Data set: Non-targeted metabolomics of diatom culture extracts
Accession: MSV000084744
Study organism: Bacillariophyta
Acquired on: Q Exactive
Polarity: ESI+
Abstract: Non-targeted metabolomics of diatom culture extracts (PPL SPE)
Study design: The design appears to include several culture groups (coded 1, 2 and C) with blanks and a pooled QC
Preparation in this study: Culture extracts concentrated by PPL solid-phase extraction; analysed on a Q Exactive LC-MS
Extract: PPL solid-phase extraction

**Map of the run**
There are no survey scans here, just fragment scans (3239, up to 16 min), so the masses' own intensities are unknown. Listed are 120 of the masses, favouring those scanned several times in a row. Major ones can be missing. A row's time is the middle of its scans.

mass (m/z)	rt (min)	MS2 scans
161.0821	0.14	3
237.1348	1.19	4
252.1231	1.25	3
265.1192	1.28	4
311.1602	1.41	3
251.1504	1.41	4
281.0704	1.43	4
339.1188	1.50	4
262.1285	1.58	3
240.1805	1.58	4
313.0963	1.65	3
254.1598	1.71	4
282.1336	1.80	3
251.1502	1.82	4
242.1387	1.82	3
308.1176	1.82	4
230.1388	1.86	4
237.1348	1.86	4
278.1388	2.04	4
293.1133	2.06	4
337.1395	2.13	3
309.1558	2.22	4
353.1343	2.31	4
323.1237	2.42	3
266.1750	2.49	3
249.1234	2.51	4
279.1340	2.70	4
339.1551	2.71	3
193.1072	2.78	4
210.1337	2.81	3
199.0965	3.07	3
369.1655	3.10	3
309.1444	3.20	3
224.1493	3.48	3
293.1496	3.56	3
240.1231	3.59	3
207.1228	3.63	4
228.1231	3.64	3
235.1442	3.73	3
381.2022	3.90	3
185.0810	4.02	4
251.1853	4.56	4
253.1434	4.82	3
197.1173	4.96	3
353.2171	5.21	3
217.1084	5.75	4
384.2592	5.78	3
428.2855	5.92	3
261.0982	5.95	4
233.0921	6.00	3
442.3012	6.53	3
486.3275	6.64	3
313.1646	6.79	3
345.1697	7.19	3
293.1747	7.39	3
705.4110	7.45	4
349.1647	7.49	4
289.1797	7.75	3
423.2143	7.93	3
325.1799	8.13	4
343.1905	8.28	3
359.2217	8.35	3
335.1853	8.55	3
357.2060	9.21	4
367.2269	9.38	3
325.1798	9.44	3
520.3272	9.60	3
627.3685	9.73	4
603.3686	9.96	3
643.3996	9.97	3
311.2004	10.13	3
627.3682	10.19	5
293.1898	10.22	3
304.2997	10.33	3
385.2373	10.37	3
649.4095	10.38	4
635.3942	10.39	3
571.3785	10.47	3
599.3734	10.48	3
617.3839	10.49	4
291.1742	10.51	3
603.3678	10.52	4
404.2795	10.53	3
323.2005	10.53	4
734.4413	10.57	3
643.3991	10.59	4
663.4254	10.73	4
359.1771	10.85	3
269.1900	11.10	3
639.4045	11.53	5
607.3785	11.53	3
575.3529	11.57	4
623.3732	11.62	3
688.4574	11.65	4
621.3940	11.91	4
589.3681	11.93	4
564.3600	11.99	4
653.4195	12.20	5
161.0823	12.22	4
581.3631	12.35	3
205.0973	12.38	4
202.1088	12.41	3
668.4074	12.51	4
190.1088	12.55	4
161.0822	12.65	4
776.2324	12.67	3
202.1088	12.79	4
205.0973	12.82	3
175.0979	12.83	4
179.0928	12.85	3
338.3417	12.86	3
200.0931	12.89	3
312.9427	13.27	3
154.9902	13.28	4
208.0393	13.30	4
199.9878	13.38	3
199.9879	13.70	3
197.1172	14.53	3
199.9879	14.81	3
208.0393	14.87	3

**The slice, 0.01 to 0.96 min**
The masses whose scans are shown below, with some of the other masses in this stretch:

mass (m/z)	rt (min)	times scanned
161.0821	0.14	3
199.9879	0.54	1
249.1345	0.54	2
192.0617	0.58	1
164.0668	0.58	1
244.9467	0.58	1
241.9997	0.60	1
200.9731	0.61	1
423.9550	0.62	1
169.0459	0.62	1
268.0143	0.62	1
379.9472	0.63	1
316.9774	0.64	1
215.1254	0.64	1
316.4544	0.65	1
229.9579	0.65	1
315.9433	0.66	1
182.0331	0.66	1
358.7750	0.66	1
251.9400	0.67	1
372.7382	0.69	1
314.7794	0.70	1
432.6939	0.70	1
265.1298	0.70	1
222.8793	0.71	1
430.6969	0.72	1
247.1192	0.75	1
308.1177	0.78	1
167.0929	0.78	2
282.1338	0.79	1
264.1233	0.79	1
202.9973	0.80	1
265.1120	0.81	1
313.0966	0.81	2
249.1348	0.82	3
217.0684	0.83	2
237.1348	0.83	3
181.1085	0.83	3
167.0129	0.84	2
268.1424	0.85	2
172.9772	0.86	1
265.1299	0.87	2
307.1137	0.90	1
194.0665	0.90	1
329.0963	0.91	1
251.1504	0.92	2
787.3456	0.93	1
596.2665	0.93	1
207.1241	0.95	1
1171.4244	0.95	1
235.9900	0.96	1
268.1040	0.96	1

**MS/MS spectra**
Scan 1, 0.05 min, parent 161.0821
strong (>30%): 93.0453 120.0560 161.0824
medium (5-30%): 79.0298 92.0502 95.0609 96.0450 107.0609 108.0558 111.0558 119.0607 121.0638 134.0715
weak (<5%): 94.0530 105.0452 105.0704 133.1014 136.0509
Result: Composition C8H9N4+; not identified further.
Peak formulas, by exact mass: 79.0298 C4H3N2+; 92.0502 C6H6N+; 93.0453 C5H5N2+; 95.0609 C5H7N2+; 105.0452 C6H5N2+; 107.0609 C6H7N2+; 108.0558 C5H6N3+; 119.0607 C7H7N2+; 120.0560 C6H6N3+; 121.0638 C6H7N3+•; 134.0715 C7H8N3+; 161.0824 C8H9N4+ precursor

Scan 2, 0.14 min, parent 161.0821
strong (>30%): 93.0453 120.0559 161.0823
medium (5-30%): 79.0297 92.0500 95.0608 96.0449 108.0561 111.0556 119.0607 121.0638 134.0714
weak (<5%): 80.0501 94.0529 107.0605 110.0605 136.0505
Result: Composition C8H9N4+; not identified further.
Peak formulas, by exact mass: 79.0297 C4H3N2+; 80.0501 C5H6N+; 92.0500 C6H6N+; 93.0453 C5H5N2+; 95.0608 C5H7N2+; 107.0605 C6H7N2+; 108.0561 C5H6N3+; 119.0607 C7H7N2+; 120.0559 C6H6N3+; 121.0638 C6H7N3+•; 134.0714 C7H8N3+; 161.0823 C8H9N4+ precursor

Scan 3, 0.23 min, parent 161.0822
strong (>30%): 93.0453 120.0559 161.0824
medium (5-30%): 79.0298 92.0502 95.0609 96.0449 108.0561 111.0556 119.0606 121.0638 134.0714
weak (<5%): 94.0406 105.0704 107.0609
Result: Composition C8H9N4+; not identified further.
Peak formulas, by exact mass: 79.0298 C4H3N2+; 92.0502 C6H6N+; 93.0453 C5H5N2+; 94.0406 C4H4N3+; 95.0609 C5H7N2+; 107.0609 C6H7N2+; 108.0561 C5H6N3+; 119.0606 C7H7N2+; 120.0559 C6H6N3+; 121.0638 C6H7N3+•; 134.0714 C7H8N3+; 161.0824 C8H9N4+ precursor

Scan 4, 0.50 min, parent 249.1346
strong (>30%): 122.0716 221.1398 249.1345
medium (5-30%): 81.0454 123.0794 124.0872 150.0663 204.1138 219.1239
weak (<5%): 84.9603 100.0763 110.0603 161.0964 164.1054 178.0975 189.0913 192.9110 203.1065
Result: C12H17N4O2+; most likely C12H16N4O2 as [M+H]+. No structure assigned. Likely class: Diazines.
Ranked candidates for C12H16N4O2 [M+H]+: CC(=CC=CO)N(C=O)Cc1cnc(C)nc1N (in silico): 13%; none of these: 87%
Peak formulas, by exact mass: 81.0454 C4H5N2+; 100.0763 C5H10NO+; 110.0603 C6H8NO+; 122.0716 C6H8N3+; 124.0872 C6H10N3+; 150.0663 C7H8N3O+; 178.0975 C9H12N3O+; 204.1138 C11H14N3O+; 219.1239 C11H15N4O+; 249.1345 C12H17N4O2+ precursor

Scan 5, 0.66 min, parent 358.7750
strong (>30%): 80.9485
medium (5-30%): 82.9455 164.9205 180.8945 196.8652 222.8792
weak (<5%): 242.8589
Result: Reads as inorganic or metal-containing ion.

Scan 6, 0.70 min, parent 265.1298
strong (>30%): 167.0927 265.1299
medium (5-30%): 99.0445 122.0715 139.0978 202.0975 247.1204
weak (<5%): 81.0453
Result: C12H17N4O3+; most likely C12H16N4O3 as [M+H]+. No structure assigned.
Peak formulas, by exact mass: 81.0453 C4H5N2+; 99.0445 C5H7O2+; 122.0715 C6H8N3+; 139.0978 C6H11N4+; 167.0927 C7H11N4O+; 202.0975 C11H12N3O+; 265.1299 C12H17N4O3+ precursor

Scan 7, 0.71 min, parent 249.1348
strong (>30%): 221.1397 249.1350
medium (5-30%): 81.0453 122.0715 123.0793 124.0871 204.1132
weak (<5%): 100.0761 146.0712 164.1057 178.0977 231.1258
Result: C12H17N4O2+; most likely C12H16N4O2 as [M+H]+. No structure assigned. Likely class: Diazines.
Ranked candidates for C12H16N4O2 [M+H]+: CC(=CC=CO)N(C=O)Cc1cnc(C)nc1N (in silico): 13%; none of these: 87%
Peak formulas, by exact mass: 81.0453 C4H5N2+; 100.0761 C5H10NO+; 122.0715 C6H8N3+; 124.0871 C6H10N3+; 146.0712 C8H8N3+; 178.0977 C9H12N3O+; 204.1132 C11H14N3O+; 249.1350 C12H17N4O2+ precursor

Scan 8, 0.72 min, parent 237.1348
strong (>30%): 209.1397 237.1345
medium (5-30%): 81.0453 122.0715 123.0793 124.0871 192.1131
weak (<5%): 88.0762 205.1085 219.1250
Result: Composition C11H17N4O2+; not identified further.
Peak formulas, by exact mass: 81.0453 C4H5N2+; 88.0762 C4H10NO+; 122.0715 C6H8N3+; 124.0871 C6H10N3+; 192.1131 C10H14N3O+; 205.1085 C10H13N4O+; 209.1397 C10H17N4O+; 219.1250 C11H15N4O+; 237.1345 C11H17N4O2+ precursor

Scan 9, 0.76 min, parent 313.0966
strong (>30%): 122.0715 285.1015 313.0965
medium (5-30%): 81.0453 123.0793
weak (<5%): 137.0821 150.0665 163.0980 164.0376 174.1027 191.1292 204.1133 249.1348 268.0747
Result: Best ion formula, uncertain: C12H17N4O4S+.
Peak formulas, by exact mass: 81.0453 C4H5N2+; 122.0715 C6H8N3+; 137.0821 C6H9N4+; 150.0665 C7H8N3O+; 163.0980 C8H11N4+; 164.0376 C5H10NO3S+; 174.1027 C10H12N3+; 191.1292 C10H15N4+; 204.1133 C11H14N3O+; 249.1348 C12H17N4O2+; 268.0747 C11H14N3O3S+; 285.1015 C11H17N4O3S+; 313.0965 C12H17N4O4S+ precursor

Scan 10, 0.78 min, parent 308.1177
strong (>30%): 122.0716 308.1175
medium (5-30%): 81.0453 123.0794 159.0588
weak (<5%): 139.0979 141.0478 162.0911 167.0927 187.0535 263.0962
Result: Composition C13H18N5O2S+; not identified further.
Peak formulas, by exact mass: 81.0453 C4H5N2+; 122.0716 C6H8N3+; 139.0979 C6H11N4+; 141.0478 C6H9N2S+; 159.0588 C6H11N2OS+; 162.0911 C10H12NO+; 167.0927 C7H11N4O+; 187.0535 C7H11N2O2S+; 263.0962 C12H15N4OS+; 308.1175 C13H18N5O2S+ precursor

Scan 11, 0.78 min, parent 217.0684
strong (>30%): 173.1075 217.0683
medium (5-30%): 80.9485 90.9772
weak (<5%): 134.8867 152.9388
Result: Best ion formula, uncertain: C7H14NaO6+. This spectrum alone may not be enough to confirm it.

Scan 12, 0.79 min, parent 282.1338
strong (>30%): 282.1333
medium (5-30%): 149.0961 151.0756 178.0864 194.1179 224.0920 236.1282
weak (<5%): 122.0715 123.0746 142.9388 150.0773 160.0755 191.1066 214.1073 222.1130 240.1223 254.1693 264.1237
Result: C14H20NO5+; most likely C14H19NO5 as [M+H]+. No structure assigned.
Ranked candidates for C14H19NO5 [M+H]+: CC(=O)C=CC=C(C)C1CNC(C(=O)O)C1CC(=O)O (in silico): 22%; none of these: 78%
Peak formulas, by exact mass: 151.0756 C9H11O2+; 160.0755 C10H10NO+; 178.0864 C10H12NO2+; 191.1066 C12H15O2+; 194.1179 C11H16NO2+; 214.1073 C10H16NO4+; 222.1130 C12H16NO3+; 224.0920 C11H14NO4+; 236.1282 C13H18NO3+; 240.1223 C12H18NO4+; 264.1237 C14H18NO4+; 282.1333 C14H20NO5+ precursor

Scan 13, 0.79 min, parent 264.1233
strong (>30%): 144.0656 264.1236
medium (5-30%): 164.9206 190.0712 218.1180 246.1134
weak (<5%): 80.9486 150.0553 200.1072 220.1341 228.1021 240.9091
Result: C14H18NO4+; most likely C14H17NO4 as [M+H]+. No structure assigned.
Ranked candidates for C14H17NO4 [M+H]+: 2-morpholin-4-yl-4-oxo-4-phenylbutanoic acid, O=C(CC(C(=O)O)N1CCOCC1)c1ccccc1: 30%; none of these: 70%
Peak formulas, by exact mass: 144.0656 C6H10NO3+; 150.0553 C8H8NO2+; 200.1072 C13H14NO+; 218.1180 C13H16NO2+; 220.1341 C13H18NO2+; 228.1021 C14H14NO2+; 246.1134 C14H16NO3+; 264.1236 C14H18NO4+ precursor

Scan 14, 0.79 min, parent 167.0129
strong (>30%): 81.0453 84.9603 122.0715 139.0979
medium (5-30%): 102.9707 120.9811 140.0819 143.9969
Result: No formula scored well. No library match.

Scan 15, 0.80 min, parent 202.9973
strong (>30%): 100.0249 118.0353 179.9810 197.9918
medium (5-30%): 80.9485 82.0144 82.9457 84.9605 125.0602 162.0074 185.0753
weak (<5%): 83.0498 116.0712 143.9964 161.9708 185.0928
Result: Likely magnesium adduct ion: MgC4H7N2O4S+.

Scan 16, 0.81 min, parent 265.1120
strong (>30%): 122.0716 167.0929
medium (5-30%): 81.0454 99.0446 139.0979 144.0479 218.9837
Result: Composition C12H17N4OS+; not identified further. Likely class: Diazines.
Peak formulas, by exact mass: 81.0454 C4H5N2+; 122.0716 C6H8N3+; 139.0979 C6H11N4+; 144.0479 C6H10NOS+; 167.0929 C7H11N4O+

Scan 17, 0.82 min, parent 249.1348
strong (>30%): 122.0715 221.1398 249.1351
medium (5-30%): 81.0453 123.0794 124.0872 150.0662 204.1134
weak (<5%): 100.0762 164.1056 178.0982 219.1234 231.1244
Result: C12H17N4O2+; most likely C12H16N4O2 as [M+H]+. No structure assigned.
Ranked candidates for C12H16N4O2 [M+H]+: CC(=CC=CO)N(C=O)Cc1cnc(C)nc1N (in silico): 13%; none of these: 87%
Peak formulas, by exact mass: 81.0453 C4H5N2+; 100.0762 C5H10NO+; 122.0715 C6H8N3+; 124.0872 C6H10N3+; 150.0662 C7H8N3O+; 178.0982 C9H12N3O+; 204.1134 C11H14N3O+; 219.1234 C11H15N4O+; 231.1244 C12H15N4O+; 249.1351 C12H17N4O2+ precursor

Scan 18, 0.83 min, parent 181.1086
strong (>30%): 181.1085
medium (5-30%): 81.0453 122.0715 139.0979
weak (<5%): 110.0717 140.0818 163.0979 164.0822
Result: Tentatively N-[(4-amino-2-methylpyrimidin-5-yl)methyl]acetamide, CC(=O)NCc1cnc(C)nc1N (C8H12N4O, [M+H]+).
Ranked candidates for C8H12N4O [M+H]+: N-[(4-amino-2-methylpyrimidin-5-yl)methyl]acetamide, CC(=O)NCc1cnc(C)nc1N: 67%; none of these: 33%
Peak formulas, by exact mass: 81.0453 C4H5N2+; 110.0717 C5H8N3+; 122.0715 C6H8N3+; 139.0979 C6H11N4+; 140.0818 C6H10N3O+; 163.0979 C8H11N4+; 164.0822 C8H10N3O+; 181.1085 C8H13N4O+ precursor

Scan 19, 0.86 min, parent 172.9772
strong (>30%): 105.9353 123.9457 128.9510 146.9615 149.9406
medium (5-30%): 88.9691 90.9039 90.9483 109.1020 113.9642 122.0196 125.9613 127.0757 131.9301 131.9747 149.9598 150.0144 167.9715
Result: Reads as inorganic or metal-containing ion.

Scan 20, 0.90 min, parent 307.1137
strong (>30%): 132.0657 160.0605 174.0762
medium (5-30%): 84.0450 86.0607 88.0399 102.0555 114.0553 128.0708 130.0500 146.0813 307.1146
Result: C11H19N2O8+; most likely C11H18N2O8 as [M+H]+. No structure assigned. Likely class: Carboxylic acids and derivatives.
Ranked candidates for C11H18N2O8 [M+H]+: CC(C(=O)O)N(CCN(CC(=O)O)CC(=O)O)CC(=O)O: 14%; COC(=O)CN(CCN(CC(=O)O)CC(=O)O)CC(=O)O (in silico): 4%; CC(CN(CC(=O)O)CC(=O)O)N(CC(=O)O)CC(=O)O: 3%; none of these: 79%
Peak formulas, by exact mass: 84.0450 C4H6NO+; 86.0607 C4H8NO+; 88.0399 C3H6NO2+; 102.0555 C4H8NO2+; 114.0553 C5H8NO2+; 128.0708 C6H10NO2+; 130.0500 C5H8NO3+; 132.0657 C5H10NO3+; 146.0813 C6H12NO3+; 160.0605 C6H10NO4+; 174.0762 C7H12NO4+; 307.1146 C11H19N2O8+ precursor

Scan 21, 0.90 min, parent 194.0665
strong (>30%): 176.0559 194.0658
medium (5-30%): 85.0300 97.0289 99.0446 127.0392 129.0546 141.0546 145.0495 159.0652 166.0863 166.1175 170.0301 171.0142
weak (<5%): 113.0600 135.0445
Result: Best ion formula, uncertain: C6H12NO6+.
Peak formulas, by exact mass: 97.0289 C5H5O2+; 99.0446 C5H7O2+; 176.0559 C6H10NO5+; 194.0658 C6H12NO6+ precursor

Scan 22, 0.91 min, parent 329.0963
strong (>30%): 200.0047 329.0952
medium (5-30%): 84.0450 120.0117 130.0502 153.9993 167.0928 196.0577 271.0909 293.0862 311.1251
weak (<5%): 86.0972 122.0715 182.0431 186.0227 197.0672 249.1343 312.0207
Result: Comes out with scan 20, and together they fit one molecule, C11H18N2O8, as [M+H]+ there and [M+Na]+ here. So this ion is probably C11H18N2NaO8+.
Peak formulas, by exact mass: 84.0450 C4H6NO+; 86.0972 C5H12N+; 130.0502 C5H8NO3+; 182.0431 C6H9NNaO4+; 196.0577 C7H11NNaO4+; 271.0909 C9H16N2NaO6+; 329.0952 C11H18N2NaO8+ precursor

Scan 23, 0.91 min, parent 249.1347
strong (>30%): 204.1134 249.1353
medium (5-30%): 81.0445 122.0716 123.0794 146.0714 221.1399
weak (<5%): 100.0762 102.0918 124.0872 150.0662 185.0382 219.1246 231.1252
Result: C12H17N4O2+; most likely C12H16N4O2 as [M+H]+. No structure assigned. Likely class: Diazines.
Ranked candidates for C12H16N4O2 [M+H]+: CC(=CC=CO)N(C=O)Cc1cnc(C)nc1N (in silico): 13%; none of these: 87%
Peak formulas, by exact mass: 81.0445 C4H5N2+; 100.0762 C5H10NO+; 102.0918 C5H12NO+; 122.0716 C6H8N3+; 124.0872 C6H10N3+; 146.0714 C8H8N3+; 150.0662 C7H8N3O+; 204.1134 C11H14N3O+; 219.1246 C11H15N4O+; 249.1353 C12H17N4O2+ precursor

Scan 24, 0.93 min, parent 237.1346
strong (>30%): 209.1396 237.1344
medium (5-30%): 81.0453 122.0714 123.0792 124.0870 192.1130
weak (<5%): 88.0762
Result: Composition C11H17N4O2+; not identified further.
Peak formulas, by exact mass: 81.0453 C4H5N2+; 88.0762 C4H10NO+; 122.0714 C6H8N3+; 124.0870 C6H10N3+; 192.1130 C10H14N3O+; 209.1396 C10H17N4O+; 237.1344 C11H17N4O2+ precursor

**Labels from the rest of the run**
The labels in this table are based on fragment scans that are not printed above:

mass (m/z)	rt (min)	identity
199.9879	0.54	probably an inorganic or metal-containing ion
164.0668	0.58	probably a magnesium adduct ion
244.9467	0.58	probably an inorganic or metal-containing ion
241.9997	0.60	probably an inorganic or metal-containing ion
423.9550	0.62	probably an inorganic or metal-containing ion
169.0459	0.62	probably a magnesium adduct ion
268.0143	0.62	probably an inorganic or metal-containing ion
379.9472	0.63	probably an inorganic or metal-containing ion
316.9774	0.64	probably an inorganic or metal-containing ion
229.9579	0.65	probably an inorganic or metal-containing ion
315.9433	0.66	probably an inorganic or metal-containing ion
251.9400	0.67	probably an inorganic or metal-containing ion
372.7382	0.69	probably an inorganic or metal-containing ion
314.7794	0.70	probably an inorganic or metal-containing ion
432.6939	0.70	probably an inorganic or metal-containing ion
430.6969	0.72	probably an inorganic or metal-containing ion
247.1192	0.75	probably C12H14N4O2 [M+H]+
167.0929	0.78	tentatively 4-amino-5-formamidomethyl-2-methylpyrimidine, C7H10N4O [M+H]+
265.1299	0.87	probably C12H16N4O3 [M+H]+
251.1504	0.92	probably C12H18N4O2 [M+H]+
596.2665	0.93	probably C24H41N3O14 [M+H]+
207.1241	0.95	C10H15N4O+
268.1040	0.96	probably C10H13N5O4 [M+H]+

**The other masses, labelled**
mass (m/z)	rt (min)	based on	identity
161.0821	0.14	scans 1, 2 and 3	C8H9N4+
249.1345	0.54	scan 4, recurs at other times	probably C12H16N4O2 [M+H]+ (perhaps background, or a peak's tail)
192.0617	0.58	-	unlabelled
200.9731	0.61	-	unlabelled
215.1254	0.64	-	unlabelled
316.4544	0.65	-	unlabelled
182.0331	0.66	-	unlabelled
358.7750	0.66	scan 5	probably an inorganic or metal-containing ion
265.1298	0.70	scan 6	probably C12H16N4O3 [M+H]+
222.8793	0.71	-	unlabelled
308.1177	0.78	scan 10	C13H18N5O2S+
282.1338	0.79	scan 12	probably C14H19NO5 [M+H]+
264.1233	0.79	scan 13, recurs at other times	probably C14H17NO4 [M+H]+ (perhaps background, or a peak's tail)
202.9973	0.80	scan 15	probably a magnesium adduct ion
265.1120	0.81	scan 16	C12H17N4OS+
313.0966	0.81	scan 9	tentatively C12H17N4O4S+
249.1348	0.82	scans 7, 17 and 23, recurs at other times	probably C12H16N4O2 [M+H]+ (perhaps background, or a peak's tail)
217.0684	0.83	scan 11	tentatively C7H14NaO6+
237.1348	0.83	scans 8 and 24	C11H17N4O2+
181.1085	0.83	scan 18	tentatively N-[(4-amino-2-methylpyrimidin-5-yl)methyl]acetamide, C8H12N4O [M+H]+
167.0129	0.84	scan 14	unlabelled
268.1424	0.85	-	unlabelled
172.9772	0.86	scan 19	probably an inorganic or metal-containing ion
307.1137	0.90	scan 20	probably C11H18N2O8 [M+H]+
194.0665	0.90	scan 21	tentatively C6H12NO6+
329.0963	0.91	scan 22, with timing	probably [M+Na]+ of the molecule that gives 307.1137 (C11H18N2O8)
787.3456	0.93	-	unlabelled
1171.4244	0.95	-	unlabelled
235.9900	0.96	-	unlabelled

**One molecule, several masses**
- At 0.90 min, 2 masses probably come from one molecule, C11H18N2O8: 307.1137 [M+H]+ and 329.0963 [M+Na]+.